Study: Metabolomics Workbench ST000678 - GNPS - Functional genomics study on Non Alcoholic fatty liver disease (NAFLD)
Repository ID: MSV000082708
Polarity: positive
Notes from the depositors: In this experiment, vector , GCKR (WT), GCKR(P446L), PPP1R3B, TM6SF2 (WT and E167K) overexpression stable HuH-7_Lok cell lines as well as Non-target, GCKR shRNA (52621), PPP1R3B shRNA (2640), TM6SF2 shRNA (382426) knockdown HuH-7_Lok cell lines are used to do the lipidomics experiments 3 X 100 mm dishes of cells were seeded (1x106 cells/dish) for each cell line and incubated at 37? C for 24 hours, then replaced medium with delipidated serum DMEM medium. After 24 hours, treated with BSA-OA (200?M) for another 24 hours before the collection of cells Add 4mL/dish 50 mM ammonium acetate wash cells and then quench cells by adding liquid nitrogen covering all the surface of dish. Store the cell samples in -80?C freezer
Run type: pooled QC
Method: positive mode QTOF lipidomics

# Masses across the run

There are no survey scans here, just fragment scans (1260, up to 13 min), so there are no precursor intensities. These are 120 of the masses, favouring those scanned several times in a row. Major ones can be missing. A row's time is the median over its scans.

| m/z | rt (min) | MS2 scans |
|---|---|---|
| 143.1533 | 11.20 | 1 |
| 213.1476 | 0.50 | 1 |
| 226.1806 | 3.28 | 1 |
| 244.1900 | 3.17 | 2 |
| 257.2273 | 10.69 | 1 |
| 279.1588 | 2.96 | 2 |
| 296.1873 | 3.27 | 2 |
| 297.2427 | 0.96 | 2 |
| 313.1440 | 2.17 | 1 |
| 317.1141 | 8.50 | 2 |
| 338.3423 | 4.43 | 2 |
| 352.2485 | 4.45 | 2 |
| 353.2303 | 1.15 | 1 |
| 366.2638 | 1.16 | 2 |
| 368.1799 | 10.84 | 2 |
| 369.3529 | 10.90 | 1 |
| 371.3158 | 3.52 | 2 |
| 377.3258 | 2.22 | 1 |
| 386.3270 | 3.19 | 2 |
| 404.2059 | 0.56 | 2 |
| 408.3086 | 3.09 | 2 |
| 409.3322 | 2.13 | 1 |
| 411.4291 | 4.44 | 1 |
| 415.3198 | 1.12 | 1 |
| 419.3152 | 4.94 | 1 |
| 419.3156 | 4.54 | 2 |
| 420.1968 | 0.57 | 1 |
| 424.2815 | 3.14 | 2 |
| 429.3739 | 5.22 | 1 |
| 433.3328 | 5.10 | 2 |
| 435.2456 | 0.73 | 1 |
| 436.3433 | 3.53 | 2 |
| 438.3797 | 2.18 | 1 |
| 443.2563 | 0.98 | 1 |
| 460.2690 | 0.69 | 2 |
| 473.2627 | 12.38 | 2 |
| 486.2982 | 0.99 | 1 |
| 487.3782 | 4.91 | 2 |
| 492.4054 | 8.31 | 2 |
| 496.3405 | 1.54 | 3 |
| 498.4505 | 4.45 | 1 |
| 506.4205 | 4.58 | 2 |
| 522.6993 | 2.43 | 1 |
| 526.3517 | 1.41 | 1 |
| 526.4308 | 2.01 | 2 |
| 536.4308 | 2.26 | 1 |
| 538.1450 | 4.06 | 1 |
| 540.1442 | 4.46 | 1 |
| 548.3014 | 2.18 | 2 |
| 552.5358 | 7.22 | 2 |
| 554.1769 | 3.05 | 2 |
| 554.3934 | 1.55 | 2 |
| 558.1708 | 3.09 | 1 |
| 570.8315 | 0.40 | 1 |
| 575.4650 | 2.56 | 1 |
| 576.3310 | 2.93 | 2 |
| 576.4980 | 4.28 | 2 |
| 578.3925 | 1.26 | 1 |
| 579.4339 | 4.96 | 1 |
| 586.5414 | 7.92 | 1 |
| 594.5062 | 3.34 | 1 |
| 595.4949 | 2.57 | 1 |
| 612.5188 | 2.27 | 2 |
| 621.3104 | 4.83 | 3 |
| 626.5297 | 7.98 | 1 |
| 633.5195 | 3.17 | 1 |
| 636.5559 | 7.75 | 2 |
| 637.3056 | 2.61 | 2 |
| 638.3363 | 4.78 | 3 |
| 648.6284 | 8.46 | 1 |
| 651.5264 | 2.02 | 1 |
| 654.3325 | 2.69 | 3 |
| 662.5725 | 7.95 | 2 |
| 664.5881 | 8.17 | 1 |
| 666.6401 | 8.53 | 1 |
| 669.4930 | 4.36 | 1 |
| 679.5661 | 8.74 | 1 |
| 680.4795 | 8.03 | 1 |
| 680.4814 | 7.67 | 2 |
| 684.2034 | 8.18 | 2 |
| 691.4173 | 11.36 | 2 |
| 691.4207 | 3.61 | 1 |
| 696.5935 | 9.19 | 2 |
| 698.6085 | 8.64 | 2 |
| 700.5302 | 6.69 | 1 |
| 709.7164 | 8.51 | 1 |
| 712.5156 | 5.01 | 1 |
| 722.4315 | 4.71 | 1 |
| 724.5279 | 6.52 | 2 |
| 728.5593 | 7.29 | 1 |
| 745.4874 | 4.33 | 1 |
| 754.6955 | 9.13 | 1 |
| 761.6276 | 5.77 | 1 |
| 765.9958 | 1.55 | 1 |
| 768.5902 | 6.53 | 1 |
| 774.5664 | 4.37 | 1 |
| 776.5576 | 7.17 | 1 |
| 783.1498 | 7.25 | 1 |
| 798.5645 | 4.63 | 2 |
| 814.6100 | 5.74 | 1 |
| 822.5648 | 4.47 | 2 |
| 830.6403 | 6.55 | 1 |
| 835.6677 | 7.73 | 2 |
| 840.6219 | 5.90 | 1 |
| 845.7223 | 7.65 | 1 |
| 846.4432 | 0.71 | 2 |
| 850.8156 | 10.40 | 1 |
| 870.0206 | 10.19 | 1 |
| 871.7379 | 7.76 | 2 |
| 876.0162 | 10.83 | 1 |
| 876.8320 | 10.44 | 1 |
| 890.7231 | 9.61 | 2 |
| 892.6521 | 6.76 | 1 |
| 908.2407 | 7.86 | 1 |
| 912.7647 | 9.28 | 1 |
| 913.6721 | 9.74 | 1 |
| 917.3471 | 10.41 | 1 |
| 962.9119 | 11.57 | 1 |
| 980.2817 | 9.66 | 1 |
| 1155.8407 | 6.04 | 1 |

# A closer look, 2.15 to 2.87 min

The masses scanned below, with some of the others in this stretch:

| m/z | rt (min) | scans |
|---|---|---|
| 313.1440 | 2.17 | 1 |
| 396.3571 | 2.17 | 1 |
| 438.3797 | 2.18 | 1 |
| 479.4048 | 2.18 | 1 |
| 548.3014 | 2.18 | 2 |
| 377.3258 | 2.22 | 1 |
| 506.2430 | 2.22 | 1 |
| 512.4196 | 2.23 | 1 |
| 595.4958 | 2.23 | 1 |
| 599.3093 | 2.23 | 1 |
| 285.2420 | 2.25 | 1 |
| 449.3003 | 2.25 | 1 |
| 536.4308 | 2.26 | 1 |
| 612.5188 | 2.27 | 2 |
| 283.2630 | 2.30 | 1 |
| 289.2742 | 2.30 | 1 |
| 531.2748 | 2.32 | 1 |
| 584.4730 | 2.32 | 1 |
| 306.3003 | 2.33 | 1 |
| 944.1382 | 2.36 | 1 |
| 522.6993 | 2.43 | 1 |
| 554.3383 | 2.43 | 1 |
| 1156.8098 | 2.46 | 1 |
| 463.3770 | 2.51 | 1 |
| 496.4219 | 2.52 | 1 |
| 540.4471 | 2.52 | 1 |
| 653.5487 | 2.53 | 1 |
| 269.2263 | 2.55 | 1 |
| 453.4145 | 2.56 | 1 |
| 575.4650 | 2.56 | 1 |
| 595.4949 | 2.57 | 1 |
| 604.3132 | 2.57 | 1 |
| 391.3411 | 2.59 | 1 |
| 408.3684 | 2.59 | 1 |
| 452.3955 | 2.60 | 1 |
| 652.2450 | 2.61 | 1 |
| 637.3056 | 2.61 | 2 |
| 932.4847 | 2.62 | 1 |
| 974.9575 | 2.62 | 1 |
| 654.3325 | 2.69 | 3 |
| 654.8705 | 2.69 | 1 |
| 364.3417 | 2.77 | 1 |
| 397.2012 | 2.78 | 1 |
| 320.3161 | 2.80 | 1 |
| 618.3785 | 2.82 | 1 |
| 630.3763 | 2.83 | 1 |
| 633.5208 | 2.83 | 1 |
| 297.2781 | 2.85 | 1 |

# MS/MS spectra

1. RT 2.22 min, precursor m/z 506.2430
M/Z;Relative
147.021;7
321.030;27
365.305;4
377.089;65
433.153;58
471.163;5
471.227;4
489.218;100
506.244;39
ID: C23H42NO7P2+; most likely C23H38O7P2 as [M+NH4]+. No structure assigned.
Candidates for C23H38O7P2 [M+NH4]+, with the chance of each:
  18% CC(C)(C)c1cc(C(C)(C)C)c(OP2OCC3(CO2)COP(=O)(O)OC3)c(C(C)(C)C)c1 (in silico)
  82% none of these
Fragment ions:
  506.244 = C23H42NO7P2+ precursor
  489.218 = C23H39O7P2+ loss of NH3
  433.153 = C19H31O7P2+ loss of C4H11N
  321.030 = C11H15O7P2+
  147.021 = C5H8O3P+

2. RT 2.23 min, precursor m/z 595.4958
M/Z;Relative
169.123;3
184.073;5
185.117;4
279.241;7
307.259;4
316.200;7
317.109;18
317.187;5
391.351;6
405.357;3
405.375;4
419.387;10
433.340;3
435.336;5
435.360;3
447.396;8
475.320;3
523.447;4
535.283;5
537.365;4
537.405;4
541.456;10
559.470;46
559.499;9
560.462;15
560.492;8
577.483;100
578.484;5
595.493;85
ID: Tentative composition C36H67O6+.
Fragment ions:
  595.493 = C36H67O6+ precursor
  577.483 = C36H65O5+ loss of H2O
  559.470 = C36H63O4+ loss of 2 H2O
  447.396 = C33H51+
  419.387 = C28H51O2+
  185.117 = C10H17O3+

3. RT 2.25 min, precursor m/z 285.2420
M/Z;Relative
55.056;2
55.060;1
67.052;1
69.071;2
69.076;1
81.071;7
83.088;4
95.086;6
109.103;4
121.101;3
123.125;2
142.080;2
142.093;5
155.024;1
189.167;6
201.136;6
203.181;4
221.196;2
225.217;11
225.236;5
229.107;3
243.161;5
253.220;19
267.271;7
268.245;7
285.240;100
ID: Small ions: 95.086 C7H11+, 69.071 C5H9+. Formula: undetermined. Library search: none.

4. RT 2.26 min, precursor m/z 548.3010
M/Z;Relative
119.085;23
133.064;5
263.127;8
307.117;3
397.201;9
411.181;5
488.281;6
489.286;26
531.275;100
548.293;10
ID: Tentative composition C33H42NO6+. This scan alone may not settle the call.
Fragment ions:
  531.275 = C33H39O6+ loss of NH3
  489.286 = C31H39NO4+•
  488.281 = C31H38NO4+ loss of C2H4O2
  411.181 = C24H27O6+
  397.201 = C24H29O5+
  263.127 = C15H19O4+
  133.064 = C9H9O+
  119.085 = C9H11+

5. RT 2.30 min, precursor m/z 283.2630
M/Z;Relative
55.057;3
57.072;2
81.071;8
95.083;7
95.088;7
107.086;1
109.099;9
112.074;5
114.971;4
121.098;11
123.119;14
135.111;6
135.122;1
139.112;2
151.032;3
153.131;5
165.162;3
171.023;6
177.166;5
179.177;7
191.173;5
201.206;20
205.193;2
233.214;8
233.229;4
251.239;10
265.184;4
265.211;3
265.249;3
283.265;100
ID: Small ions: 139.112 C9H15O+, 81.071 C6H9+. Formula: undetermined. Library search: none.

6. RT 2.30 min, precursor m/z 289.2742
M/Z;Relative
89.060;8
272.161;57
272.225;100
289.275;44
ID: Ion formula C17H37O3+; adduct and structure open. This scan alone may not settle the call.

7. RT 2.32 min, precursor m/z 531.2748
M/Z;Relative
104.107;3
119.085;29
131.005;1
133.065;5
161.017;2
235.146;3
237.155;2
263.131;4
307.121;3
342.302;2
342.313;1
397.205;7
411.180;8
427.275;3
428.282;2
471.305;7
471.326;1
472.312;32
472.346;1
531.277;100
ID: Small ions: 119.085 C9H11+, 104.107 C5H14NO+. Formula: undetermined. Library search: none.

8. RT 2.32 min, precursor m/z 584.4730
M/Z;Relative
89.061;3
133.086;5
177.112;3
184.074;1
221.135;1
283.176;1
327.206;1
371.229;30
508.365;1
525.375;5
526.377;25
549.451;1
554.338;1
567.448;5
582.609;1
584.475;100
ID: C30H66NO9+; most likely C30H62O9 as [M+NH4]+. No structure assigned. This scan alone may not settle the call.
Candidates for C30H62O9 [M+NH4]+, with the chance of each:
  31% CCCCCCCCCCCCCCOCCOCCOCCOCCOCCOCCOCCOCCO
  3% CCCCCCCCCCCCC(C)OCCOCCOCCOCCOCCOCCOCCOCCO (in silico)
  66% none of these
Fragment ions:
  584.475 = C30H66NO9+ precursor
  567.448 = C30H63O9+ loss of NH3
  371.229 = C16H35O9+
  283.176 = C12H27O7+
  177.112 = C8H17O4+
  133.086 = C6H13O3+

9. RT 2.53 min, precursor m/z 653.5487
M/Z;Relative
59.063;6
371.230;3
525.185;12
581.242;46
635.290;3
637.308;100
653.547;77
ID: Tentative composition C38H73N2O6+. This ion alone may not settle the call. Some main peaks are unassigned, so the spectrum may be mixed.

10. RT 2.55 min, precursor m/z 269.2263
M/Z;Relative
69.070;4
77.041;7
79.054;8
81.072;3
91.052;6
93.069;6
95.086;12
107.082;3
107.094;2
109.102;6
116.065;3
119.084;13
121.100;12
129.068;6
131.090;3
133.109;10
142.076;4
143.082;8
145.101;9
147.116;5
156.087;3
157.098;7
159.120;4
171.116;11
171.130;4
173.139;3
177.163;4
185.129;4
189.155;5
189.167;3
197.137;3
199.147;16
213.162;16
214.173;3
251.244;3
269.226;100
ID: Ion formula C20H29+; adduct and structure open.

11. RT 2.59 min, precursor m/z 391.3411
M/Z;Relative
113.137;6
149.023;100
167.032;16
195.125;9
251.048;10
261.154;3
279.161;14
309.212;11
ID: Tentative composition C22H47O5+. This ion alone may not settle the call.

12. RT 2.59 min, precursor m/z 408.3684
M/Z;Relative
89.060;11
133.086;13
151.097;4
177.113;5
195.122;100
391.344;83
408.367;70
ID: [M+NH4]+ of C22H46O5; a weak lead is 2-[2-[2-(2-tetradecoxyethoxy)ethoxy]ethoxy]ethanol, CCCCCCCCCCCCCCOCCOCCOCCOCCO or something close to it. Class: Organooxygen compounds.
Fragment ions:
  408.367 = C22H50NO5+ precursor
  195.122 = C8H19O5+

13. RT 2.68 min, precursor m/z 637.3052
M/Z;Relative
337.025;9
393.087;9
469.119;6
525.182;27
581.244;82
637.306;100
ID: Tentative composition C33H51O8P2+. This ion alone may not settle the call.
Fragment ions:
  637.306 = C33H51O8P2+ precursor
  581.244 = C29H43O8P2+ loss of C4H8
  525.182 = C25H35O8P2+
  469.119 = C21H27O8P2+
  393.087 = C15H23O8P2+

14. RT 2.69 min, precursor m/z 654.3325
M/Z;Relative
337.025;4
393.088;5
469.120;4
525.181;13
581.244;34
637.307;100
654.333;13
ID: Tentatively CC(C)(C)c1ccc(OP2(=O)OCC3(CO2)COP(=O)(Oc2ccc(C(C)(C)C)cc2C(C)(C)C)OC3)c(C(C)(C)C)c1 (C33H50O8P2, [M+NH4]+).
Candidates for C33H50O8P2 [M+NH4]+, with the chance of each:
  63% CC(C)(C)c1ccc(OP2(=O)OCC3(CO2)COP(=O)(Oc2ccc(C(C)(C)C)cc2C(C)(C)C)OC3)c(C(C)(C)C)c1
  37% none of these
Fragment ions:
  654.333 = C33H54NO8P2+ precursor
  637.307 = C33H51O8P2+ loss of NH3
  581.244 = C29H43O8P2+ loss of C4H11N
  525.181 = C25H35O8P2+
  393.088 = C15H23O8P2+

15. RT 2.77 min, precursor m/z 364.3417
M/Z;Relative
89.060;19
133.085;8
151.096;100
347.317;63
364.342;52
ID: [M+NH4]+ of C20H42O4; probably 2-[2-(2-tetradecoxyethoxy)ethoxy]ethanol, CCCCCCCCCCCCCCOCCOCCOCCO or a near isomer.
Fragment ions:
  364.342 = C20H46NO4+ precursor
  347.317 = C20H43O4+ loss of NH3
  151.096 = C6H15O4+

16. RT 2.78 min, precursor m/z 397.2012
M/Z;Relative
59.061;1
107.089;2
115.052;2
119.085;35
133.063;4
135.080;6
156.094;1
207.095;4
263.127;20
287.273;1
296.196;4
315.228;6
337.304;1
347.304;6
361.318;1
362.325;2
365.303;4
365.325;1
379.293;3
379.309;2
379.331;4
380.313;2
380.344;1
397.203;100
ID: Tentative composition C24H29O5+.
Candidates, with the chance of each:
  9% Dimethyldibenzylidene sorbitol, Cc1ccc(C2OC3COC(c4ccc(C)c(C)c4)OC3C(C(O)CO)O2)cc1C as [M+H-H2O]+
  4% Cc1ccc(C2OC(C=CO)C3OC(c4ccc(C)c(C)c4)OCC3O2)cc1C as [M+H]+ (in silico)
  87% none of these
Fragment ions:
  397.203 = C24H29O5+ precursor
  263.127 = C15H19O4+
  135.080 = C9H11O+
  119.085 = C9H11+

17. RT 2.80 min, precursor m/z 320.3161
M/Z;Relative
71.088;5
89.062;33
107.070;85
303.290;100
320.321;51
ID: Neutral losses: NH3 to 303.290. Small ions: 107.070 C4H11O3+. Formula: undetermined. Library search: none.

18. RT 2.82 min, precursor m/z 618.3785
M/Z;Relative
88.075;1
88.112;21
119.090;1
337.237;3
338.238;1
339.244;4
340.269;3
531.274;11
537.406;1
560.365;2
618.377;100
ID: Small ions: 88.112 C5H14N+, 88.075 C4H10NO+. Formula: undetermined. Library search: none.

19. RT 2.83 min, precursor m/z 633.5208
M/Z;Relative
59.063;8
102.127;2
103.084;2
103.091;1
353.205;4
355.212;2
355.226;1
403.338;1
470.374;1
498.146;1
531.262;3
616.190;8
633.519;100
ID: Tentative composition C38H69N2O5+. This ion alone may not settle the call.

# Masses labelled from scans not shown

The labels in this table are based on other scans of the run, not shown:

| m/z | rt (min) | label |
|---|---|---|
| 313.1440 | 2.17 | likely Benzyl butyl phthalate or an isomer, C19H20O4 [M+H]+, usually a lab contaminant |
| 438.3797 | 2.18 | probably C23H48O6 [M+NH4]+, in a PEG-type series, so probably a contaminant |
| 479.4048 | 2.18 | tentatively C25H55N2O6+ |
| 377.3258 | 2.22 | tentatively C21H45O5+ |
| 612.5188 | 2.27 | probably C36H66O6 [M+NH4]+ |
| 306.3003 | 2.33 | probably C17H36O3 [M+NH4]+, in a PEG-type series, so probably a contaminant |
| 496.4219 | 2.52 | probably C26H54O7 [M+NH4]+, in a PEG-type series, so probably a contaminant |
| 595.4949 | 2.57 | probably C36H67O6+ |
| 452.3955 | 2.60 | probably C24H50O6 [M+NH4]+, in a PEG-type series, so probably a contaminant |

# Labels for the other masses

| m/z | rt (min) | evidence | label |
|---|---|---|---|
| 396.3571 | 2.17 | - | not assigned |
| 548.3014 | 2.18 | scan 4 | tentatively C33H42NO6+ |
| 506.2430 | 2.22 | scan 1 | probably C23H38O7P2 [M+NH4]+ |
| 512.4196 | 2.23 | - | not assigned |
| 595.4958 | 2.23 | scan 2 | tentatively C36H67O6+ |
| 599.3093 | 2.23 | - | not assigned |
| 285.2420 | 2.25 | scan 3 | not assigned |
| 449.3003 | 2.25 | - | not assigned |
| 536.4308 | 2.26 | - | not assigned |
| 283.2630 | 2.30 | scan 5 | not assigned |
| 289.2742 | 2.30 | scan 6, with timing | probably [M+H]+ of the molecule that gives 306.3003 (C17H36O3), in a PEG-type series, so probably a contaminant |
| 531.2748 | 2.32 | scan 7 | not assigned |
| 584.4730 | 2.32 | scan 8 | probably C30H62O9 [M+NH4]+, in a PEG-type series, so probably a contaminant |
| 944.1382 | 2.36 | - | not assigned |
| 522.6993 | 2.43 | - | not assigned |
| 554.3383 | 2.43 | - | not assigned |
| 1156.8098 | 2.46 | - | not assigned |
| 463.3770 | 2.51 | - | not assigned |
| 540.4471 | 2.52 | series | likely a PEG-type polymer or detergent, in a series 44.026 Da apart in neutral mass |
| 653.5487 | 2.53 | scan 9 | tentatively C38H73N2O6+ (the spectrum may be mixed) |
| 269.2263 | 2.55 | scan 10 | probably C20H29+ |
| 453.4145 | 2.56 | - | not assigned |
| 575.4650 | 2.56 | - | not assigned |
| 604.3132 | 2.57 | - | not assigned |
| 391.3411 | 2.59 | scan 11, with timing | probably [M+H]+ of the molecule that gives 408.3684 (C22H46O5), usually a lab contaminant |
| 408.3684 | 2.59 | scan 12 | tentatively 2-[2-[2-(2-tetradecoxyethoxy)ethoxy]ethoxy]ethanol or an isomer, C22H46O5 [M+NH4]+, usually a lab contaminant |
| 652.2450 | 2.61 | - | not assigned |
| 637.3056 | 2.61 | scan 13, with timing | probably [M+H]+ of the molecule that gives 654.3325 (C33H50O8P2), usually a lab contaminant |
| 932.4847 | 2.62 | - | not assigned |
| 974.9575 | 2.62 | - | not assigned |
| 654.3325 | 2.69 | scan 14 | tentatively CC(C)(C)c1ccc(OP2(=O)OCC3(CO2)COP(=O)(Oc2ccc(C(C)(C)C)cc2C(C)(C)C)OC3)c(C(C)(C)C)c1, C33H50O8P2 [M+NH4]+, usually a lab contaminant |
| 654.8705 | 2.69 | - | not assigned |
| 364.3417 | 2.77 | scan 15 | likely 2-[2-(2-tetradecoxyethoxy)ethoxy]ethanol or an isomer, C20H42O4 [M+NH4]+, usually a lab contaminant |
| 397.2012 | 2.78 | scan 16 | tentatively C24H29O5+ |
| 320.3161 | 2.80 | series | likely a PEG-type polymer or detergent, in a series 44.026 Da apart in neutral mass |
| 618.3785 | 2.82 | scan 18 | not assigned |
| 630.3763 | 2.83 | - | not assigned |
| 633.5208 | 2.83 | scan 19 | tentatively C38H69N2O5+ |
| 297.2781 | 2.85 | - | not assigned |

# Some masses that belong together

- At 2.33 min, 2 masses probably come from one molecule, C17H36O3, in a PEG-type series, so probably a contaminant: 306.3003 [M+NH4]+ and 289.2742 [M+H]+.
- At 2.59 min, 2 masses probably come from one molecule, tentatively 2-[2-[2-(2-tetradecoxyethoxy)ethoxy]ethoxy]ethanol or an isomer (C22H46O5), usually a lab contaminant: 408.3684 [M+NH4]+ and 391.3411 [M+H]+.
- At 2.69 min, 2 masses probably come from one molecule, tentatively CC(C)(C)c1ccc(OP2(=O)OCC3(CO2)COP(=O)(Oc2ccc(C(C)(C)C)cc2C(C)(C)C)OC3)c(C(C)(C)C)c1 (C33H50O8P2), usually a lab contaminant: 654.3325 [M+NH4]+ and 637.3056 [M+H]+.